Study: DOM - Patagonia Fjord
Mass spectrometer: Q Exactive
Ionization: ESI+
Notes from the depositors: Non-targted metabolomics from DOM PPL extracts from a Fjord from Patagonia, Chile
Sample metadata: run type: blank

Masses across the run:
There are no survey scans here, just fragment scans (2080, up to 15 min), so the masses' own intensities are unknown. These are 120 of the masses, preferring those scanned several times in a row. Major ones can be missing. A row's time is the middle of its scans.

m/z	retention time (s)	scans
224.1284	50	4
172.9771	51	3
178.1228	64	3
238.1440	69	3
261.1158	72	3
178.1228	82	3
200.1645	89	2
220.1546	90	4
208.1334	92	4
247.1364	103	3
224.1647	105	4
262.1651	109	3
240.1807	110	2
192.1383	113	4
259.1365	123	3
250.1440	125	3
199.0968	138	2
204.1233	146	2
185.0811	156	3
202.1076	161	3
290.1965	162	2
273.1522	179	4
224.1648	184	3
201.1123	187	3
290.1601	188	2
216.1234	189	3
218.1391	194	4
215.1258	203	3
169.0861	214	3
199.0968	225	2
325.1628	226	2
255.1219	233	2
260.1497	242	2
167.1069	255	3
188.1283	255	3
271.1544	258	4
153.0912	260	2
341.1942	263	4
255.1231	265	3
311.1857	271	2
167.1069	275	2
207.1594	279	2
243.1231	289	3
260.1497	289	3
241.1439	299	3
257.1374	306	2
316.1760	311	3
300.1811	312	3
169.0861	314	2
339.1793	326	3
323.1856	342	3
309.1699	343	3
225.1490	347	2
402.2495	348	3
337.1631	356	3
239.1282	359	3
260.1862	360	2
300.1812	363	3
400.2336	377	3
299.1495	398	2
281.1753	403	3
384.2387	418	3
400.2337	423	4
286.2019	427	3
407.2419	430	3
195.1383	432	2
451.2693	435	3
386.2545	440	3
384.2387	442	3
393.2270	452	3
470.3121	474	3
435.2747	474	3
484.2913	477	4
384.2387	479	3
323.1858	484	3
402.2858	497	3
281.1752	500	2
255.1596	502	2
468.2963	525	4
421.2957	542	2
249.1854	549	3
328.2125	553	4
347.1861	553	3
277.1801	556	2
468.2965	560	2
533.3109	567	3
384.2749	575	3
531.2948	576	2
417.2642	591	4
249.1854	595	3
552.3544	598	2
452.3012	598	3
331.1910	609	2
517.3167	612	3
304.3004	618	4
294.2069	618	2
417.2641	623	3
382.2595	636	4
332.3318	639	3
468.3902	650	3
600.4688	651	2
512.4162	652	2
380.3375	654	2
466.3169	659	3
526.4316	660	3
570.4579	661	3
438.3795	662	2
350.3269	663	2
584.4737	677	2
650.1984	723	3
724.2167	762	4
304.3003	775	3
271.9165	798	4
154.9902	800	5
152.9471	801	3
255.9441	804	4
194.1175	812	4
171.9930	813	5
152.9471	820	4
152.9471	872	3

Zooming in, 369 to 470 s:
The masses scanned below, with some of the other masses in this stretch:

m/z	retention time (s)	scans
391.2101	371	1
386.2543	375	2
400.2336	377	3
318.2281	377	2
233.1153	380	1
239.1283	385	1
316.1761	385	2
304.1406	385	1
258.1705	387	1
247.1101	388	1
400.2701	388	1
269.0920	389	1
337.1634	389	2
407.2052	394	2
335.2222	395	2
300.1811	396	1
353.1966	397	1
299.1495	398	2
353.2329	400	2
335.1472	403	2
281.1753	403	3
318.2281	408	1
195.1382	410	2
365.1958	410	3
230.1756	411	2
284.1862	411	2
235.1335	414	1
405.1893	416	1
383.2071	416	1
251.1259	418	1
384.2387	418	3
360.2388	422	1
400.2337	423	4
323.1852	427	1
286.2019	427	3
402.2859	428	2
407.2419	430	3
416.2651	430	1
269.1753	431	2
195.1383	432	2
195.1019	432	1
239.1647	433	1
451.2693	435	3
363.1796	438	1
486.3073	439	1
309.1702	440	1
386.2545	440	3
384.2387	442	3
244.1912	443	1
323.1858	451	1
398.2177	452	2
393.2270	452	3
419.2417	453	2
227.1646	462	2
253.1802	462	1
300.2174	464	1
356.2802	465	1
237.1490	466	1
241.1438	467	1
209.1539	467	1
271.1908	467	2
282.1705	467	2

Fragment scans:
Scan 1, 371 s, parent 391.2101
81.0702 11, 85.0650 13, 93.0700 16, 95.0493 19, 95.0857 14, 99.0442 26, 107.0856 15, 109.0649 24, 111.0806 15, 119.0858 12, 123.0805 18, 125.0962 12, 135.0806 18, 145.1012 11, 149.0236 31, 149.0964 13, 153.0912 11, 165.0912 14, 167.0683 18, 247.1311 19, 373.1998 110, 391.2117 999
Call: Ion formula probably C20H32NaO6+.
Annotated peaks:
  391.2117 precursor
  373.1998 C20H30NaO5+ (H2O lost)
  247.1311 C13H20NaO3+ (C7H12O3 lost)
  167.0683 C7H12NaO3+
  153.0912 C9H13O2+
  149.0236 C8H5O3+
  119.0858 C9H11+
  111.0806 C7H11O+
  109.0649 C7H9O+
  107.0856 C8H11+
  99.0442 C5H7O2+
  95.0857 C7H11+
  95.0493 C6H7O+
  93.0700 C7H9+
  85.0650 C5H9O+
  81.0702 C6H9+

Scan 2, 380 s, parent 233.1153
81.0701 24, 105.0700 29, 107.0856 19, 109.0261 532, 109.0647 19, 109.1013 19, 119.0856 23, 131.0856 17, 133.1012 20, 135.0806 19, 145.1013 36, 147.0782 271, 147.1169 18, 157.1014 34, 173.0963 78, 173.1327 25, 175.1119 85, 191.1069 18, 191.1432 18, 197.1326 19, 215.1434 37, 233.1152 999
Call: Ion C12H18NaO3+, likely [M+Na]+ of C12H18O3; structure open.
Annotated peaks:
  233.1152 precursor
  175.1119 C12H15O+
  173.0963 C12H13O+
  157.1014 C12H13+
  147.0782 C8H12NaO+ (C4H6O2 lost)
  119.0856 C9H11+ (C3H7NaO3 lost)
  109.0261 C4H6NaO2+ (C8H12O lost)
  105.0700 C8H9+ (C4H9NaO3 lost)
  81.0701 C6H9+ (C6H9NaO3 lost)

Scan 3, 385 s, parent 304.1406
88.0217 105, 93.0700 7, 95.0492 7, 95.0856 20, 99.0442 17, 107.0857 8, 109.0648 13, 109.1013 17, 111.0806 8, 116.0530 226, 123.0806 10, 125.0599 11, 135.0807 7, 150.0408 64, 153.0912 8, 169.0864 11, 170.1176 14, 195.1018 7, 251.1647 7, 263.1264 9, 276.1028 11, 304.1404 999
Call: Formula candidates: C14H26NO2S2+, score 0.67. Top candidate: [M+H]+ of C14H25NO2S2. If C14H26NO2S2+: fragments: 170.1176 C9H16NO2+, 150.0408 C5H12NS2+, 125.0599 C7H9O2+, 116.0530 C5H10NS+, 109.1013 C8H13+, 109.0648 C7H9O+, 99.0442 C5H7O2+, 95.0856 C7H11+, 88.0217 C3H6NS+.

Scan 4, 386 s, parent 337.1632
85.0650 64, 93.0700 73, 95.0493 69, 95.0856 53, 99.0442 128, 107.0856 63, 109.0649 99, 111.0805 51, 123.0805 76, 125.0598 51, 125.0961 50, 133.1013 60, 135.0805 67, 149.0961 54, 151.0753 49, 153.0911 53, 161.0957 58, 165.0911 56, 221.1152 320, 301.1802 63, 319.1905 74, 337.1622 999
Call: Ion C16H26NaO6+, likely [M+Na]+ of C16H26O6; structure open. This ion alone may not settle the call.
Annotated peaks:
  337.1622 precursor
  221.1152 C11H18NaO3+ (C5H8O3 lost)
  161.0957 C11H13O+
  153.0911 C9H13O2+ (C7H13NaO4 lost)
  151.0753 C9H11O2+ (C7H15NaO4 lost)
  125.0598 C7H9O2+
  111.0805 C7H11O+
  109.0649 C7H9O+
  107.0856 C8H11+
  99.0442 C5H7O2+
  95.0856 C7H11+
  95.0493 C6H7O+
  93.0700 C7H9+
  85.0650 C5H9O+

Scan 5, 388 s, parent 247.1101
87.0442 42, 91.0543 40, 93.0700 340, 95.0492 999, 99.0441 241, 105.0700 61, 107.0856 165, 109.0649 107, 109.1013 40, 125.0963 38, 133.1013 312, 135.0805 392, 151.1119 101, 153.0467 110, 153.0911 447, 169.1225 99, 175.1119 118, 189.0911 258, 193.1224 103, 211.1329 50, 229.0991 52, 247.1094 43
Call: Fragments with one fitting formula: 169.1225 C10H17O2+, 153.0911 C9H13O2+, 151.1119 C10H15O+, 109.0649 C7H9O+, 107.0856 C8H11+, 105.0700 C8H9+, 99.0441 C5H7O2+, 95.0492 C6H7O+, 93.0700 C7H9+. Formula candidates: C12H20ClO3+, score 0.10.

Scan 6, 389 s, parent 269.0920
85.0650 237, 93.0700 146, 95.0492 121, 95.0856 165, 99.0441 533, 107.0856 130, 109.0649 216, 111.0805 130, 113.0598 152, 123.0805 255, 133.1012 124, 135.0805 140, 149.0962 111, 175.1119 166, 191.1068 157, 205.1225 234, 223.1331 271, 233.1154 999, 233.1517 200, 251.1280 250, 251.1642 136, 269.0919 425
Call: Ion C12H19ClNaO3+, likely [M+Na]+ of C12H19ClO3; structure open. This ion alone may not settle the call.
Annotated peaks:
  269.0919 precursor
  233.1154 C12H18NaO3+ (HCl lost)
  175.1119 C12H15O+
  113.0598 C6H9O2+ (C6H10ClNaO lost)
  111.0805 C7H11O+ (C5H8ClNaO2 lost)
  109.0649 C7H9O+ (C5H10ClNaO2 lost)
  107.0856 C8H11+ (C4H8ClNaO3 lost)
  99.0441 C5H7O2+ (C7H12ClNaO lost)
  95.0856 C7H11+ (C5H8ClNaO3 lost)
  95.0492 C6H7O+ (C6H12ClNaO2 lost)
  93.0700 C7H9+ (C5H10ClNaO3 lost)
  85.0650 C5H9O+ (C7H10ClNaO2 lost)

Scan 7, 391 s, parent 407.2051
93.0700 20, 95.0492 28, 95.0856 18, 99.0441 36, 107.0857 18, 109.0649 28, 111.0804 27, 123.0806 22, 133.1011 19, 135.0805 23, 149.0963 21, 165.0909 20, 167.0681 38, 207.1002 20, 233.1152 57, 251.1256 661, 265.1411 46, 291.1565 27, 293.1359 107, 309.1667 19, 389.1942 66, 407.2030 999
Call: Ion C20H32NaO7+, likely [M+Na]+ of C20H32O7; structure open. This scan alone may not settle the call.
Annotated peaks:
  407.2030 precursor
  389.1942 C20H30NaO6+ (H2O lost)
  293.1359 C14H22NaO5+ (C6H10O2 lost)
  291.1565 C15H24NaO4+ (C5H8O3 lost)
  265.1411 C13H22NaO4+ (C7H10O3 lost)
  251.1256 C12H20NaO4+ (C8H12O3 lost)
  233.1152 C12H18NaO3+ (C8H14O4 lost)
  167.0681 C7H12NaO3+
  111.0804 C7H11O+
  109.0649 C7H9O+
  99.0441 C5H7O2+
  95.0492 C6H7O+

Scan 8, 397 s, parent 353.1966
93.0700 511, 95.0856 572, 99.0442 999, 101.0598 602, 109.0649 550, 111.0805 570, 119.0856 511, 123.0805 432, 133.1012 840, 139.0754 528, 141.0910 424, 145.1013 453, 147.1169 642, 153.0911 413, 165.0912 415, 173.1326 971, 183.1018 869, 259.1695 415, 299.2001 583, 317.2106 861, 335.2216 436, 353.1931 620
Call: Mass differences fit C6H12O6 to 173.1326. Formula candidates: C19H29O6+, score 0.54. Top candidate: [M+H]+ of C19H28O6. If C19H29O6+: fragment formulas: 259.1695 C17H23O2+, 183.1018 C10H15O3+, 173.1326 C13H17+, 153.0911 C9H13O2+, 147.1169 C11H15+, 141.0910 C8H13O2+, 139.0754 C8H11O2+, 119.0856 C9H11+, 111.0805 C7H11O+, 109.0649 C7H9O+, 101.0598 C5H9O2+, 99.0442 C5H7O2+, 95.0856 C7H11+, 93.0700 C7H9+. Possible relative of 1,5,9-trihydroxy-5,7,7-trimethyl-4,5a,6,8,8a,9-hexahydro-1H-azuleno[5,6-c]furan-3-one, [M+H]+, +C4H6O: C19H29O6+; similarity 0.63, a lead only.

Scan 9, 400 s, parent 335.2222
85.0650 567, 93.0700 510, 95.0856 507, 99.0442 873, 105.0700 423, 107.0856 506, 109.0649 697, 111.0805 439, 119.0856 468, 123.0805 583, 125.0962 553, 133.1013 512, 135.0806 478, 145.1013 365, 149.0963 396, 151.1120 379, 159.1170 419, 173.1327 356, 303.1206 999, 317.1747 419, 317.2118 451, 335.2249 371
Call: The ion is C20H31O4+.
Annotated peaks:
  335.2249 precursor
  317.2118 C20H29O3+ (H2O lost)
  173.1327 C13H17+ (C7H14O4 lost)
  159.1170 C12H15+ (C8H16O4 lost)
  151.1120 C10H15O+ (C10H16O3 lost)
  119.0856 C9H11+
  111.0805 C7H11O+
  109.0649 C7H9O+
  107.0856 C8H11+
  105.0700 C8H9+
  99.0442 C5H7O2+
  95.0856 C7H11+
  93.0700 C7H9+
  85.0650 C5H9O+

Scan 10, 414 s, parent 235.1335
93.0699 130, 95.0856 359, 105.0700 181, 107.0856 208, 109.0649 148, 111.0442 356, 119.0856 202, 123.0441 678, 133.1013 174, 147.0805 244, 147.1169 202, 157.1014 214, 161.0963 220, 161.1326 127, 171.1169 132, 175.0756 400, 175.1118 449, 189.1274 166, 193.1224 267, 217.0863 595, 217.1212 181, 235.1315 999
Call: Mass differences fit C2H2O to 193.1224, CH2O2 to 189.1274, C2H4O2 to 175.1118, CH2O2 + H2O to 171.1169. Fragments with one fitting formula: 171.1169 C13H15+, 161.1326 C12H17+, 157.1014 C12H13+, 147.1169 C11H15+, 123.0441 C7H7O2+, 119.0856 C9H11+, 111.0442 C6H7O2+, 109.0649 C7H9O+, 107.0856 C8H11+, 105.0700 C8H9+, 95.0856 C7H11+, 93.0699 C7H9+.

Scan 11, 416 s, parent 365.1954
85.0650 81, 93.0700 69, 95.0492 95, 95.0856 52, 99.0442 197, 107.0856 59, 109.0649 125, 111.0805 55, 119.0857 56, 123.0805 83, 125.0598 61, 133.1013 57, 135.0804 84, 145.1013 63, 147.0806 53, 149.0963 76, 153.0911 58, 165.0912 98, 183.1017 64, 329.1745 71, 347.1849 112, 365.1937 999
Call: Mass differences fit H2O to 347.1849, 2 H2O to 329.1745. Formula candidates: C20H29O6+, score 0.88. Top candidate: [M+H]+ of C20H28O6. If C20H29O6+: peaks explained: 347.1849 C20H27O5+, 329.1745 C20H25O4+, 183.1017 C10H15O3+, 153.0911 C9H13O2+, 147.0806 C10H11O+, 125.0598 C7H9O2+, 119.0857 C9H11+, 111.0805 C7H11O+, 109.0649 C7H9O+, 107.0856 C8H11+, 99.0442 C5H7O2+, 95.0856 C7H11+, 95.0492 C6H7O+, 93.0700 C7H9+, 85.0650 C5H9O+.

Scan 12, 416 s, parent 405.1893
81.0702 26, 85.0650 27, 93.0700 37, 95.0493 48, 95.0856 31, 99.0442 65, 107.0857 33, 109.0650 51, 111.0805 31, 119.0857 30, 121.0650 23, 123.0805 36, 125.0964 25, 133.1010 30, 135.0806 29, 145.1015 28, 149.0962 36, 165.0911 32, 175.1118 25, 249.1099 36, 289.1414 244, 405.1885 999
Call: Ion C20H30NaO7+, likely [M+Na]+ of C20H30O7; structure open. This ion alone may not settle the call.
Annotated peaks:
  405.1885 precursor
  289.1414 C15H22NaO4+ (C5H8O3 lost)
  249.1099 C12H18NaO4+ (C8H12O3 lost)
  175.1118 C12H15O+
  121.0650 C8H9O+
  119.0857 C9H11+
  111.0805 C7H11O+
  109.0650 C7H9O+
  107.0857 C8H11+
  99.0442 C5H7O2+
  95.0856 C7H11+
  95.0493 C6H7O+
  93.0700 C7H9+
  85.0650 C5H9O+
  81.0702 C6H9+

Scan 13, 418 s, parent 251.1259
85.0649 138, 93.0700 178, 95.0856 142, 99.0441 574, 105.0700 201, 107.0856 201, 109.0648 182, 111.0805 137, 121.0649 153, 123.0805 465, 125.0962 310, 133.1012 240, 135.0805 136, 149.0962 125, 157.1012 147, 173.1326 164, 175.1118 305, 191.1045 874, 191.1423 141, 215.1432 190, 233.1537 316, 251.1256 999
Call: Ion C12H20NaO4+, likely [M+Na]+ of C12H20O4; structure open.
Annotated peaks:
  251.1256 precursor
  191.1045 C10H16NaO2+ (C2H4O2 lost)
  175.1118 C12H15O+
  157.1012 C12H13+
  121.0649 C8H9O+
  111.0805 C7H11O+ (C5H9NaO3 lost)
  109.0648 C7H9O+ (C5H11NaO3 lost)
  107.0856 C8H11+ (C4H9NaO4 lost)
  105.0700 C8H9+
  99.0441 C5H7O2+ (C7H13NaO2 lost)
  95.0856 C7H11+ (C5H9NaO4 lost)
  93.0700 C7H9+ (C5H11NaO4 lost)
  85.0649 C5H9O+ (C7H11NaO3 lost)

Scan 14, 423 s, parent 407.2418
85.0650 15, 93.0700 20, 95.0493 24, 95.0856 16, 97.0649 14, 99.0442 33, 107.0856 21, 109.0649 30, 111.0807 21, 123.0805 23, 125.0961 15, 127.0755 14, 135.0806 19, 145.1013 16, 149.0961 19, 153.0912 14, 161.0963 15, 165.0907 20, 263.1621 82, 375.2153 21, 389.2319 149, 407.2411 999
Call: Ion C21H36NaO6+, likely [M+Na]+ of C21H36O6; structure open. This ion alone may not settle the call.
Annotated peaks:
  407.2411 precursor
  375.2153 C20H32NaO5+ (CH4O lost)
  263.1621 C14H24NaO3+ (C7H12O3 lost)
  161.0963 C11H13O+
  153.0912 C9H13O2+
  111.0807 C7H11O+
  109.0649 C7H9O+
  107.0856 C8H11+
  99.0442 C5H7O2+
  97.0649 C6H9O+
  95.0856 C7H11+
  95.0493 C6H7O+
  93.0700 C7H9+
  85.0650 C5H9O+

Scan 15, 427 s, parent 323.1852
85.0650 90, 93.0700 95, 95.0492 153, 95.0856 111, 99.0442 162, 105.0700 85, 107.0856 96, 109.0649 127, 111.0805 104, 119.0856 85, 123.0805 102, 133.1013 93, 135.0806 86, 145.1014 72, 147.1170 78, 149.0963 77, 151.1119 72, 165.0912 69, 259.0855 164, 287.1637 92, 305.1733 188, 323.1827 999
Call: Mass differences fit H2O to 305.1733, 2 H2O to 287.1637. Fragments with one fitting formula: 151.1119 C10H15O+, 147.1170 C11H15+, 119.0856 C9H11+, 111.0805 C7H11O+, 109.0649 C7H9O+, 107.0856 C8H11+, 105.0700 C8H9+, 99.0442 C5H7O2+, 95.0856 C7H11+, 95.0492 C6H7O+, 93.0700 C7H9+, 85.0650 C5H9O+.

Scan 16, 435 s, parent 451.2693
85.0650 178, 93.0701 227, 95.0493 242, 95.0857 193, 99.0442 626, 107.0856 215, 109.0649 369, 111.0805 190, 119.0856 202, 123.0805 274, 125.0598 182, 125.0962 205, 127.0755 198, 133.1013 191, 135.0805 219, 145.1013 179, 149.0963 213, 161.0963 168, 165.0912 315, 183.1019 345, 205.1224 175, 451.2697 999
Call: Formula candidates: C25H39O7+, score 0.79. Top candidate: [M+H]+ of C25H38O7. If C25H39O7+: peaks explained: 205.1224 C13H17O2+, 183.1019 C10H15O3+, 161.0963 C11H13O+, 125.0598 C7H9O2+, 119.0856 C9H11+, 111.0805 C7H11O+, 109.0649 C7H9O+, 107.0856 C8H11+, 99.0442 C5H7O2+, 95.0857 C7H11+, 95.0493 C6H7O+, 93.0701 C7H9+, 85.0650 C5H9O+. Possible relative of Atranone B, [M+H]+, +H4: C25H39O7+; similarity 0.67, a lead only.

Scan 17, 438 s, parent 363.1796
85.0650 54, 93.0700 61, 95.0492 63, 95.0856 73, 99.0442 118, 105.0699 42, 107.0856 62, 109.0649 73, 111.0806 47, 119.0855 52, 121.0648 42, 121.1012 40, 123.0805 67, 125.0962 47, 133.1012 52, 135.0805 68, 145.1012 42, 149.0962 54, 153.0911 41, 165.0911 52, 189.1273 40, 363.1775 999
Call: Fragments with one fitting formula: 153.0911 C9H13O2+, 121.0648 C8H9O+, 119.0855 C9H11+, 111.0806 C7H11O+, 109.0649 C7H9O+, 107.0856 C8H11+, 105.0699 C8H9+, 99.0442 C5H7O2+, 95.0856 C7H11+, 95.0492 C6H7O+, 93.0700 C7H9+, 85.0650 C5H9O+. Formula candidates: C19H24N4NaO2+, score 0.14.

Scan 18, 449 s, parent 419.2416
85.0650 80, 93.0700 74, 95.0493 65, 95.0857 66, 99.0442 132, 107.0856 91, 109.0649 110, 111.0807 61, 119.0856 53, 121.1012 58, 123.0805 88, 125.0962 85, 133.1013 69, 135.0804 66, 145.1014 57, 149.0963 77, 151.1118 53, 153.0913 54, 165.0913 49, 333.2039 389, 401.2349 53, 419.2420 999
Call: Fragments with one fitting formula: 153.0913 C9H13O2+, 151.1118 C10H15O+, 119.0856 C9H11+, 111.0807 C7H11O+, 109.0649 C7H9O+, 107.0856 C8H11+, 99.0442 C5H7O2+, 95.0857 C7H11+, 95.0493 C6H7O+, 93.0700 C7H9+, 85.0650 C5H9O+. Formula candidates: C22H36NaO6+, score 0.18.

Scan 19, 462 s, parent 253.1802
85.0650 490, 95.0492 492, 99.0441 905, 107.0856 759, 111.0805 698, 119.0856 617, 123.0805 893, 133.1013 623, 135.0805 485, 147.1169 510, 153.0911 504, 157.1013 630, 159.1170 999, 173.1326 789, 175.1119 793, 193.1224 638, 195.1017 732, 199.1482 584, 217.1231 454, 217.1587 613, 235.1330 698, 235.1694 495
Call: The ion is C15H25O3+.
Annotated peaks:
  235.1694 C15H23O2+ (H2O lost)
  217.1587 C15H21O+ (2 H2O lost)
  199.1482 C15H19+ (3 H2O lost)
  195.1017 C11H15O3+ (C4H10 lost)
  193.1224 C12H17O2+ (C3H8O lost)
  175.1119 C12H15O+
  173.1326 C13H17+
  159.1170 C12H15+
  157.1013 C12H13+
  153.0911 C9H13O2+ (C6H12O lost)
  147.1169 C11H15+ (C4H10O3 lost)
  119.0856 C9H11+ (C6H14O3 lost)
  111.0805 C7H11O+ (C8H14O2 lost)
  107.0856 C8H11+ (C7H14O3 lost)
  99.0441 C5H7O2+ (C10H18O lost)
  95.0492 C6H7O+ (C9H18O2 lost)
  85.0650 C5H9O+ (C10H16O2 lost)

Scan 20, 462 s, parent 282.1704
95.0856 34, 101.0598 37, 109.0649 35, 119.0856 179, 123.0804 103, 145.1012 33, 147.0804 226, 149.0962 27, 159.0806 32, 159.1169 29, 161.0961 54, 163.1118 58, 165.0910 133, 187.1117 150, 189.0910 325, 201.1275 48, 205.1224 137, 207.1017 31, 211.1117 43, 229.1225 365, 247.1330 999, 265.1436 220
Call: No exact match. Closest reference: 8-hydroxy-3-(4-oxopentyl)-3,4-dihydroisochromen-1-one, CC(=O)CCCC1Cc2cccc(O)c2C(=O)O1 ([M+NH4]+ 266.1387), shifted by +16.0313 (+CH4). (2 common, 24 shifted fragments) That gives C15H20O4 ([M+NH4]+). The scaffold is a hypothesis.
Annotated peaks:
  265.1436 C15H21O4+ (NH3 lost)
  247.1330 C15H19O3+ (H2O + NH3 lost)
  229.1225 C15H17O2+ (2 H2O + NH3 lost)
  211.1117 C15H15O+
  205.1224 C13H17O2+ (C2H7NO2 lost)
  201.1275 C14H17O+
  189.0910 C12H13O2+
  187.1117 C13H15O+
  161.0961 C11H13O+ (C4H11NO3 lost)
  159.1169 C12H15+ (C3H9NO4 lost)
  147.0804 C10H11O+ (C5H13NO3 lost)

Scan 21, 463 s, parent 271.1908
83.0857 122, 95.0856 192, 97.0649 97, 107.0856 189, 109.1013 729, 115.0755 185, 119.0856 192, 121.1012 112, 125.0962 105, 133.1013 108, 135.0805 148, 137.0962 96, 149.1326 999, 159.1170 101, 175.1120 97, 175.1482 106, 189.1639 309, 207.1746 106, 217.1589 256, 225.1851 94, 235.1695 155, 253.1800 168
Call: Ion C15H27O4+, likely [M+H]+ of C15H26O4; structure open.
Annotated peaks:
  253.1800 C15H25O3+ (H2O lost)
  235.1695 C15H23O2+ (2 H2O lost)
  225.1851 C14H25O2+ (CH2O2 lost)
  217.1589 C15H21O+ (3 H2O lost)
  207.1746 C14H23O+ (CH2O2 + H2O lost)
  189.1639 C14H21+
  175.1482 C13H19+
  175.1120 C12H15O+
  159.1170 C12H15+
  149.1326 C11H17+ (C4H10O4 lost)
  137.0962 C9H13O+ (C6H14O3 lost)
  119.0856 C9H11+
  115.0755 C6H11O2+ (C9H16O2 lost)
  109.1013 C8H13+ (C7H14O4 lost)
  107.0856 C8H11+ (C7H16O4 lost)
  97.0649 C6H9O+ (C9H18O3 lost)
  95.0856 C7H11+ (C8H16O4 lost)
  83.0857 C6H11+ (C9H16O4 lost)

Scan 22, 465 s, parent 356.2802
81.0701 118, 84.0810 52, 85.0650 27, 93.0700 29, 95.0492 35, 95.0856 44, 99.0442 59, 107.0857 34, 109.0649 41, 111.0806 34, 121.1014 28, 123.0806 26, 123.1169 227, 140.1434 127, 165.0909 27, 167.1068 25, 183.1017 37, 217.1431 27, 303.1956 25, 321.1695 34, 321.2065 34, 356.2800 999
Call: Ion formula probably C20H38NO4+.
Annotated peaks:
  356.2800 precursor
  217.1431 C11H21O4+ (C9H17N lost)
  183.1017 C10H15O3+ (C10H23NO lost)
  167.1068 C10H15O2+ (C10H23NO2 lost)
  140.1434 C9H18N+
  123.1169 C9H15+
  111.0806 C7H11O+
  109.0649 C7H9O+
  107.0857 C8H11+
  99.0442 C5H7O2+
  95.0856 C7H11+
  95.0492 C6H7O+
  93.0700 C7H9+
  85.0650 C5H9O+
  84.0810 C5H10N+
  81.0701 C6H9+

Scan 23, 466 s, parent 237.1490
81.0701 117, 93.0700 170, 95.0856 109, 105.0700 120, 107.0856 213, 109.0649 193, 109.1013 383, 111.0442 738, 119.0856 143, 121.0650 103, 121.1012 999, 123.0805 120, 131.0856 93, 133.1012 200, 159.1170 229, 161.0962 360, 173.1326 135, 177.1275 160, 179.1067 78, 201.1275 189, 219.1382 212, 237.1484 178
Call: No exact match. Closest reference: 7-methylidene-10-oxo-4-propan-2-ylundec-5-enoic acid, C=C(C=CC(CCC(=O)O)C(C)C)CCC(C)=O ([M+H]+ 253.1798), shifted by -16.0313 (-CH4). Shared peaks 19, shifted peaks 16. Ion C14H21O3+, neutral C14H20O3. The scaffold is a hypothesis.
Annotated peaks:
  237.1484 precursor
  219.1382 C14H19O2+ (H2O lost)
  201.1275 C14H17O+ (2 H2O lost)
  179.1067 C11H15O2+ (C3H6O lost)
  177.1275 C12H17O+ (C2H4O2 lost)
  173.1326 C13H17+ (CH2O2 + H2O lost)
  161.0962 C11H13O+ (C3H8O2 lost)
  159.1170 C12H15+ (C2H6O3 lost)
  131.0856 C10H11+ (C4H10O3 lost)
  121.0650 C8H9O+ (C6H12O2 lost)
  119.0856 C9H11+ (C5H10O3 lost)
  111.0442 C6H7O2+ (C8H14O lost)
  109.1013 C8H13+ (C6H8O3 lost)
  109.0649 C7H9O+ (C7H12O2 lost)
  107.0856 C8H11+ (C6H10O3 lost)
  105.0700 C8H9+ (C6H12O3 lost)
  95.0856 C7H11+ (C7H10O3 lost)
  93.0700 C7H9+ (C7H12O3 lost)
  81.0701 C6H9+ (C8H12O3 lost)

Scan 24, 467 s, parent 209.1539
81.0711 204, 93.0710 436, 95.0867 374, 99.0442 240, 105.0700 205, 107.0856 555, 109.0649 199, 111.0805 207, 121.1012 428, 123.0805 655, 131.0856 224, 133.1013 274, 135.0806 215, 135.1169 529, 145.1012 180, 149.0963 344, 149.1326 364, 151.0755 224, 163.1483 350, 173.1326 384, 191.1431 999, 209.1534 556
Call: The ion is C13H21O2+.
Annotated peaks:
  209.1534 precursor
  191.1431 C13H19O+ (H2O lost)
  173.1326 C13H17+ (2 H2O lost)
  163.1483 C12H19+ (CH2O2 lost)
  151.0755 C9H11O2+ (C4H10 lost)
  149.1326 C11H17+ (C2H4O2 lost)
  135.1169 C10H15+ (C3H6O2 lost)
  131.0856 C10H11+
  111.0805 C7H11O+ (C6H10O lost)
  109.0649 C7H9O+ (C6H12O lost)
  107.0856 C8H11+ (C5H10O2 lost)
  105.0700 C8H9+ (C5H12O2 lost)
  99.0442 C5H7O2+ (C8H14 lost)

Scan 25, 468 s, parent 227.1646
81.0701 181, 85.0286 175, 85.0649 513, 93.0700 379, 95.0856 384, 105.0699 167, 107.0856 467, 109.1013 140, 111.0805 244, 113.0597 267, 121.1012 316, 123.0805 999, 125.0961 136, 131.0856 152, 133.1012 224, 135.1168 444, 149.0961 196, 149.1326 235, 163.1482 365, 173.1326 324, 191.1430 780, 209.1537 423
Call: The ion is C13H23O3+.
Annotated peaks:
  209.1537 C13H21O2+ (H2O lost)
  191.1430 C13H19O+ (2 H2O lost)
  173.1326 C13H17+ (3 H2O lost)
  163.1482 C12H19+ (CH2O2 + H2O lost)
  149.1326 C11H17+ (C2H6O3 lost)
  135.1168 C10H15+ (C3H8O3 lost)
  131.0856 C10H11+
  113.0597 C6H9O2+ (C7H14O lost)
  111.0805 C7H11O+ (C6H12O2 lost)
  109.1013 C8H13+ (C5H10O3 lost)
  107.0856 C8H11+ (C5H12O3 lost)
  105.0699 C8H9+
  95.0856 C7H11+ (C6H12O3 lost)
  93.0700 C7H9+ (C6H14O3 lost)
  85.0649 C5H9O+ (C8H14O2 lost)
  85.0286 C4H5O2+ (C9H18O lost)
  81.0701 C6H9+ (C7H14O3 lost)

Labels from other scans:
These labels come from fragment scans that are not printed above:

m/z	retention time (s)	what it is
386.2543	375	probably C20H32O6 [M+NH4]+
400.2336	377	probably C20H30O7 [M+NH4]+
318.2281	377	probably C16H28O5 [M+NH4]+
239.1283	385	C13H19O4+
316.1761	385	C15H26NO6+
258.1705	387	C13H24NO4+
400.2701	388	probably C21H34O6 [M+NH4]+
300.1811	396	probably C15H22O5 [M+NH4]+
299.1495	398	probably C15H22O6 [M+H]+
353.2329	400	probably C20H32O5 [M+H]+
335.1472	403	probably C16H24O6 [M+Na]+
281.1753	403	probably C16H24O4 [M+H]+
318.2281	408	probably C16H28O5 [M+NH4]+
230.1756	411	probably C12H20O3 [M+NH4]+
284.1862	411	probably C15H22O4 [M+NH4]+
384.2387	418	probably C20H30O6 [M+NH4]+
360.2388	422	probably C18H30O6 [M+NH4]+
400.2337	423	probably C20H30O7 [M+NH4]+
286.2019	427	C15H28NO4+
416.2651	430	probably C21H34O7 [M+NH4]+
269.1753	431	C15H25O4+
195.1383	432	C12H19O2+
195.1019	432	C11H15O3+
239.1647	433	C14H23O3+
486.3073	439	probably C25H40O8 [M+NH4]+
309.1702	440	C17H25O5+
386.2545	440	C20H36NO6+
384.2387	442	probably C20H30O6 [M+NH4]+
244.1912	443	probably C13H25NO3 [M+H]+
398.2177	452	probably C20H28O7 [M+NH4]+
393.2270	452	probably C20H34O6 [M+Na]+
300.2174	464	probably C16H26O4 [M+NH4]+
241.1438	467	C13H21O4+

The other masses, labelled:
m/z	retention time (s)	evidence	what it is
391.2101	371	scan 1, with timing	probably [M+Na]+ of the molecule that gives 386.2543 (C20H32O6)
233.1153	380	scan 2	probably C12H18O3 [M+Na]+
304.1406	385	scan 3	no label
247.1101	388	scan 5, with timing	probably [M+H]+ of the molecule that gives 269.0920 (C12H19ClO3)
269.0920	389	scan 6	probably C12H19ClO3 [M+Na]+
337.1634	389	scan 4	probably C16H26O6 [M+Na]+
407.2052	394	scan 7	probably C20H32O7 [M+Na]+
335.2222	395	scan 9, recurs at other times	C20H31O4+ (perhaps background, or a peak's tail)
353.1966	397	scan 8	no label
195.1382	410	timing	probably [M+H-H2O]+ of the molecule that gives 230.1756 (C12H20O3)
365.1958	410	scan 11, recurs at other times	no label (perhaps background, or a peak's tail)
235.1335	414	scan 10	no label
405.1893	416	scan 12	probably C20H30O7 [M+Na]+
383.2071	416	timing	probably [M+H]+ of the molecule that gives 405.1893 (C20H30O7)
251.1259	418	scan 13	probably C12H20O4 [M+Na]+
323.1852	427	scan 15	no label
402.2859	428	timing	probably [M+NH4]+ of the molecule that gives 407.2419 (C21H36O6)
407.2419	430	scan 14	probably C21H36O6 [M+Na]+
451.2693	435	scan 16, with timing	probably [M+H-H2O]+ of the molecule that gives 486.3073 (C25H40O8)
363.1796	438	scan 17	no label
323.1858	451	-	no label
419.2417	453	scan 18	no label
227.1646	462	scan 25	C13H23O3+
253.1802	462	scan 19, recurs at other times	C15H25O3+ (perhaps background, or a peak's tail)
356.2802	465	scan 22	tentatively C20H38NO4+
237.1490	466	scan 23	probably C14H20O3 [M+H]+
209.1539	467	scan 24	C13H21O2+
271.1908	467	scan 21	probably C15H26O4 [M+H]+
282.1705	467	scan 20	probably C15H20O4 [M+NH4]+

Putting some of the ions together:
- At 375 s, 2 masses probably come from one molecule, C20H32O6: 386.2543 [M+NH4]+ and 391.2101 [M+Na]+.
- At 389 s, 2 masses probably come from one molecule, C12H19ClO3: 269.0920 [M+Na]+ and 247.1101 [M+H]+.
- At 411 s, 2 masses probably come from one molecule, C12H20O3: 230.1756 [M+NH4]+ and 195.1382 [M+H-H2O]+.
- At 416 s, 2 masses probably come from one molecule, C20H30O7: 405.1893 [M+Na]+ and 383.2071 [M+H]+.
- At 430 s, 2 masses probably come from one molecule, C21H36O6: 407.2419 [M+Na]+ and 402.2859 [M+NH4]+.
- At 439 s, 2 masses probably come from one molecule, C25H40O8: 486.3073 [M+NH4]+ and 451.2693 [M+H-H2O]+.